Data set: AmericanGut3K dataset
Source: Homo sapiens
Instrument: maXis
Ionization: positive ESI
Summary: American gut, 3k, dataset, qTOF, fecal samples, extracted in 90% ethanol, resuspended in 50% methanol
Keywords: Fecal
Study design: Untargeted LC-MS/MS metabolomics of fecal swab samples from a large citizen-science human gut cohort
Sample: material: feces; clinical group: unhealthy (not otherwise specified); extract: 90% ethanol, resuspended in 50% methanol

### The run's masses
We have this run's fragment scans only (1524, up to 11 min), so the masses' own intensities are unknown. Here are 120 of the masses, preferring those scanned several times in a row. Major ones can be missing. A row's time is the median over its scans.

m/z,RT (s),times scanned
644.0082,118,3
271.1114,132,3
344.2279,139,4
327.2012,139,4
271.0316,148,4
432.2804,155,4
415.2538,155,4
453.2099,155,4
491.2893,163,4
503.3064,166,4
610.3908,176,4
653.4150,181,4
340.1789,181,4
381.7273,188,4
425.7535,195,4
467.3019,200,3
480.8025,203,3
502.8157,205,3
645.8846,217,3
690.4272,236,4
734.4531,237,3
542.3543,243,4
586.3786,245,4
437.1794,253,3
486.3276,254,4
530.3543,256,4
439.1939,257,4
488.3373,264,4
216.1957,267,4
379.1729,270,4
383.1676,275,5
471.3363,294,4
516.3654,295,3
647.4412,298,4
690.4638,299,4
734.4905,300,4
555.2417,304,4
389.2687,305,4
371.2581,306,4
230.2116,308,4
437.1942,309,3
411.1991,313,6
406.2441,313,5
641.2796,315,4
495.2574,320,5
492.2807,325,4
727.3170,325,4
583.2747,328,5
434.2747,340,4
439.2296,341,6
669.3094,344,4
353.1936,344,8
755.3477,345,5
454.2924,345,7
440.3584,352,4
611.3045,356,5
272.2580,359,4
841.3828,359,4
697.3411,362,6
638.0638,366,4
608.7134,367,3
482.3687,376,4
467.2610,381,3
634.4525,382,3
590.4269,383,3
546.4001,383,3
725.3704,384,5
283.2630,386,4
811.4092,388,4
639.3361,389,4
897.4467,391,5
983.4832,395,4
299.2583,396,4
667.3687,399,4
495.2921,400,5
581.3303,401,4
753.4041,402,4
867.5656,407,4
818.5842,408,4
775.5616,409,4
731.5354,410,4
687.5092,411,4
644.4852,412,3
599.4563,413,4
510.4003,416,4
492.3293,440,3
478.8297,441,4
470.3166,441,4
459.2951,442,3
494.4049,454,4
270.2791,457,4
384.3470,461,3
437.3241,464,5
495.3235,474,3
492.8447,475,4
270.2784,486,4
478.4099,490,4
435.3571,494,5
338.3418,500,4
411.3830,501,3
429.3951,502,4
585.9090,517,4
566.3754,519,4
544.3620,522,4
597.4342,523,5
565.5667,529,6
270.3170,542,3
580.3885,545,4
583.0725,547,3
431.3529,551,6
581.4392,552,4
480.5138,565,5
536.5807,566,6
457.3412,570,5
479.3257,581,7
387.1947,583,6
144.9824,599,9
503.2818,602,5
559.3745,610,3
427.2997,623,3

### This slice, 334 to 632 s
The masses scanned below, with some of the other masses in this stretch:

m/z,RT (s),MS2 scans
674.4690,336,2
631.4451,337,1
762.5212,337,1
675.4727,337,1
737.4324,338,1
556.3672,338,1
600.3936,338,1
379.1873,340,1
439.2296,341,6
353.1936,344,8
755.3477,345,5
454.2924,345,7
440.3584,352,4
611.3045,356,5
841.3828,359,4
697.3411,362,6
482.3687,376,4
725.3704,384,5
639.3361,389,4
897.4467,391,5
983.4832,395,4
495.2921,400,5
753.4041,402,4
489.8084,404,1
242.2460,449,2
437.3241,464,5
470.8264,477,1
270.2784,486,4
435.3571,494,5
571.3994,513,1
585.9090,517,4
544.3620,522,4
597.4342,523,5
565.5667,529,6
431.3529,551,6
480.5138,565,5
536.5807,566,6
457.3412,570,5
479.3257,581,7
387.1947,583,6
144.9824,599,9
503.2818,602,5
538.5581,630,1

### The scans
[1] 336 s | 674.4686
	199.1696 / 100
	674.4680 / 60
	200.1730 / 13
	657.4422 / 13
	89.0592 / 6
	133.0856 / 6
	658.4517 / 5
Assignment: [M+NH4]+ of C32H64O13, probably CCCCCCCCCC(=O)OCCOCCOCCOCCOCCOCCOCCOCCOCCOCCOCCO. Confidence 0.76. Class: Fatty Acyls.
Peak formulas, by exact mass: 89.0592 C4H9O2+; 133.0856 C6H13O3+; 199.1696 C12H23O2+; 657.4422 C32H65O13+ loss of NH3; 674.4680 precursor
Chance of each structure for C32H64O13 [M+NH4]+: CCCCCCCCCC(=O)OCCOCCOCCOCCOCCOCCOCCOCCOCCOCCOCCO: 76%; none of these: 24%

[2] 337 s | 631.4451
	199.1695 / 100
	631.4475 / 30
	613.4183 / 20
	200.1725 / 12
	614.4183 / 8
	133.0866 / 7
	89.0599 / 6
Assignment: By mass alone: 133.0866 C6H13O3+, 89.0599 C4H9O2+. Formula candidates: C40H59N2O4+, score 0.18; C35H59N4O6+, score 0.11. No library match.

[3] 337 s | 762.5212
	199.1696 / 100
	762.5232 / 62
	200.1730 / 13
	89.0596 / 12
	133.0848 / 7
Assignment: [M+NH4]+ of C36H72O15, probably CCCCCCCCCC(=O)OCCOCCOCCOCCOCCOCCOCCOCCOCCOCCOCCOCCOCCO. Confidence 0.73. Class: Fatty Acyls.
Peak formulas, by exact mass: 89.0596 C4H9O2+; 133.0848 C6H13O3+; 199.1696 C12H23O2+; 762.5232 precursor
Chance of each structure for C36H72O15 [M+NH4]+: CCCCCCCCCC(=O)OCCOCCOCCOCCOCCOCCOCCOCCOCCOCCOCCOCCOCCO: 73%; none of these: 27%

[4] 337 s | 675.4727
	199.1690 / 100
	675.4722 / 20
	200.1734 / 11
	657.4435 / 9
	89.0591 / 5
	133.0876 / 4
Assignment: Tentatively CCCCCCCCCC(=O)OCCOCCOCCOCCOCCOCCOCCOCCOCCOCCOCCO (C32H64O13, [M+NH4]+). Confidence 0.70. Class: Fatty Acyls. What was isolated is the M+1 isotope of that ion.

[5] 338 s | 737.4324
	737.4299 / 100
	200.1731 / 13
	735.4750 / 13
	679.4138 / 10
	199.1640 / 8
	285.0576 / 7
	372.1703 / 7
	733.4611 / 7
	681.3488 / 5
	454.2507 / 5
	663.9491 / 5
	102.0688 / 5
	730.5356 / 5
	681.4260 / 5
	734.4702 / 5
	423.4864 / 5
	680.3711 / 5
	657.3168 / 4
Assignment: Ion formula probably C34H66NaO15+. This ion alone may not settle the call.

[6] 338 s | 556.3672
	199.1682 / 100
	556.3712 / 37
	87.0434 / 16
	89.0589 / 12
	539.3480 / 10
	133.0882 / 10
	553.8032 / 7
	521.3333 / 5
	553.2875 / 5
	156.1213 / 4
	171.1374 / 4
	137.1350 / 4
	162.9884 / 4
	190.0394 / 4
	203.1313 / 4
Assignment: Tentatively CCCCCCCCCC(=O)OCCOCCOCCOCCOCCOCCOCCOCC(=O)O (C26H50O11, [M+NH4]+). Confidence 0.68. Class: Carboxylic acids and derivatives. A better scan would help confirm this.
Peak formulas, by exact mass: 87.0434 C4H7O2+; 89.0589 C4H9O2+; 171.1374 C10H19O2+; 199.1682 C12H23O2+; 521.3333 C26H49O10+ loss of H2O + NH3; 556.3712 precursor
Chance of each structure for C26H50O11 [M+NH4]+: CCCCCCCCCC(=O)OCCOCCOCCOCCOCCOCCOCCOCC(=O)O: 68%; none of these: 32%

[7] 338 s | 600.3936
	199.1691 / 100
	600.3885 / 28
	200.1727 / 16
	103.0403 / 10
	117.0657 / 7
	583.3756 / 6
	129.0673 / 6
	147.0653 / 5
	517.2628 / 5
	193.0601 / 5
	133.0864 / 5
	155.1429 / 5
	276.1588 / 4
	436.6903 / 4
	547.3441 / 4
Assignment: Ion formula probably C28H58NO12+. A better scan would help confirm this. Confidence 0.78.
Peak formulas, by exact mass: 133.0864 C6H13O3+; 147.0653 C6H11O4+; 155.1429 C10H19O+; 199.1691 C12H23O2+; 276.1588 C16H22NO3+; 547.3441 C28H51O10+ loss of 2 H2O + NH3; 600.3885 precursor

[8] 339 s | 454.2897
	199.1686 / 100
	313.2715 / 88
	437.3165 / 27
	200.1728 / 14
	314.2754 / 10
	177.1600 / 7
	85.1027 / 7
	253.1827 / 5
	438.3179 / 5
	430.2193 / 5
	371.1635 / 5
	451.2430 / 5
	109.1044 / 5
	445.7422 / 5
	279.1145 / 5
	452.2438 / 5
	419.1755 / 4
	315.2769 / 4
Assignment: Ion formula probably C21H45NO7P+. A better scan would help confirm this. Confidence 0.85.
Peak formulas, by exact mass: 199.1686 C12H23O2+; 313.2715 C19H37O3+

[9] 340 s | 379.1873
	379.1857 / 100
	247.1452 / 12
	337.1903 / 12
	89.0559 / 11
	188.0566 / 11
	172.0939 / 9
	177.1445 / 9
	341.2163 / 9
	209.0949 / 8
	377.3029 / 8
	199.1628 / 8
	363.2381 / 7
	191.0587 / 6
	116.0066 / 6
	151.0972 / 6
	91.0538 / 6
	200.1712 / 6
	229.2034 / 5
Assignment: Ion formula probably C22H28NaO4+. A better scan would help confirm this.

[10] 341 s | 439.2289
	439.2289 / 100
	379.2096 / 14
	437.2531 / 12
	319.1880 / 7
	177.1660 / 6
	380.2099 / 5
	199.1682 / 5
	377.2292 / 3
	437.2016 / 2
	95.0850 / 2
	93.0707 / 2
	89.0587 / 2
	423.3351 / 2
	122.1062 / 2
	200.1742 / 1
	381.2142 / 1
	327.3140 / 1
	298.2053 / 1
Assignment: Ion formula probably C21H36NaO8+. A better scan would help confirm this. Confidence 0.82.
Peak formulas, by exact mass: 89.0587 C4H9O2+; 95.0850 C7H11+; 199.1682 C12H23O2+; 377.2292 C20H34NaO5+ loss of CH2O3; 439.2289 precursor

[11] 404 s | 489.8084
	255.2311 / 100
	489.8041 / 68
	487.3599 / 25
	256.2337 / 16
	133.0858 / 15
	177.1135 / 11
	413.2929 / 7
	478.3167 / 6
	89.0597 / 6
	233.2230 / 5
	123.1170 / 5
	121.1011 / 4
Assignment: By mass alone: 123.1170 C9H15+, 89.0597 C4H9O2+. No confident formula. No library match.

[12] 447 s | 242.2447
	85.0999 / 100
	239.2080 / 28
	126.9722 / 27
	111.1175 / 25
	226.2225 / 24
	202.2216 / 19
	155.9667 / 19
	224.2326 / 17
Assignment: Precursor loses H2O to 224.2326. No confident formula. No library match.

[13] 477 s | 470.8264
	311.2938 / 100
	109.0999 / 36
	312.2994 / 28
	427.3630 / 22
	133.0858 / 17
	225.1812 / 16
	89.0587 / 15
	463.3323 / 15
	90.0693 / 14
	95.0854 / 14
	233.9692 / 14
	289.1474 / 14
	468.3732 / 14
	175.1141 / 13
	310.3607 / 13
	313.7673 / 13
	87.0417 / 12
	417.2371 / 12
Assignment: By mass alone: 95.0854 C7H11+, 89.0587 C4H9O2+. Possible markers: 89.0587 (polyethylene glycol unit). No confident formula. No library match.

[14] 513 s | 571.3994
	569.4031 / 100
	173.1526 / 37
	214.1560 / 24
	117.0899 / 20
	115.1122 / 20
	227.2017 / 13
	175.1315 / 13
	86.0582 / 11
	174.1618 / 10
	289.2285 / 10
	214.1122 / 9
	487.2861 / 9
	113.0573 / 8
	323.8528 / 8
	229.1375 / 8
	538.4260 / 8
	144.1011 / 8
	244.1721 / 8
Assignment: By mass alone: 115.1122 C7H15O+. No confident formula. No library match.

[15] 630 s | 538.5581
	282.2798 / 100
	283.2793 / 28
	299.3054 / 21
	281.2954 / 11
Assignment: Formula candidates: C35H72NO2+, score 0.21. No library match.

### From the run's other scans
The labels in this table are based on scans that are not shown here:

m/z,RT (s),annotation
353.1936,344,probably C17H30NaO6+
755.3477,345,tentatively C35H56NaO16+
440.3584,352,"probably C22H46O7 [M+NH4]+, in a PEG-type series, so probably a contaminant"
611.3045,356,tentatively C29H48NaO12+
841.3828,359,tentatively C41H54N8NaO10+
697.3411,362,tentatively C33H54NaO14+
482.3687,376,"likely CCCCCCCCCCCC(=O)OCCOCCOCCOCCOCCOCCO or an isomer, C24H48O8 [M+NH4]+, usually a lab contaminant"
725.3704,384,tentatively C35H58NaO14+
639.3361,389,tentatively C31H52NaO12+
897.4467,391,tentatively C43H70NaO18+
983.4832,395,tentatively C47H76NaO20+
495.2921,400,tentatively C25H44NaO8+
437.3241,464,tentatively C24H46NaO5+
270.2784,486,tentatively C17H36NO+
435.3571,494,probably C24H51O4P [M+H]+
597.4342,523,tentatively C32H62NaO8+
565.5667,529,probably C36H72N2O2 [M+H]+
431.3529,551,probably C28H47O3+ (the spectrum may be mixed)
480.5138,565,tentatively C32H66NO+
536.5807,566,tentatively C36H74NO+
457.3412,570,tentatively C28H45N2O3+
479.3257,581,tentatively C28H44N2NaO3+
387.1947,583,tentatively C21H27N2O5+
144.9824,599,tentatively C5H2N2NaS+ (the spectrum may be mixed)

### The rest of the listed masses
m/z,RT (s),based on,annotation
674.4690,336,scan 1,"likely CCCCCCCCCC(=O)OCCOCCOCCOCCOCCOCCOCCOCCOCCOCCOCCO, C32H64O13 [M+NH4]+, usually a lab contaminant"
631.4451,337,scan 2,not assigned
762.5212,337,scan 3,"likely CCCCCCCCCC(=O)OCCOCCOCCOCCOCCOCCOCCOCCOCCOCCOCCOCCOCCO, C36H72O15 [M+NH4]+, usually a lab contaminant"
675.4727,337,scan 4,perhaps an isotope peak of C32H68NO13+
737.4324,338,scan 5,tentatively C34H66NaO15+
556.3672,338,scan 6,"tentatively CCCCCCCCCC(=O)OCCOCCOCCOCCOCCOCCOCCOCC(=O)O, C26H50O11 [M+NH4]+, usually a lab contaminant"
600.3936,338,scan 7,tentatively C28H58NO12+
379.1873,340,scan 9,tentatively C22H28NaO4+
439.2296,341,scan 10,tentatively C21H36NaO8+
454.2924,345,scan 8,tentatively C21H45NO7P+
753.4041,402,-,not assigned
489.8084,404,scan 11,not assigned
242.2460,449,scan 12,not assigned
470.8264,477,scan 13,not assigned
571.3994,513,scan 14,not assigned
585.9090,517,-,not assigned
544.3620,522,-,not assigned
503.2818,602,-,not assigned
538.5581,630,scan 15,not assigned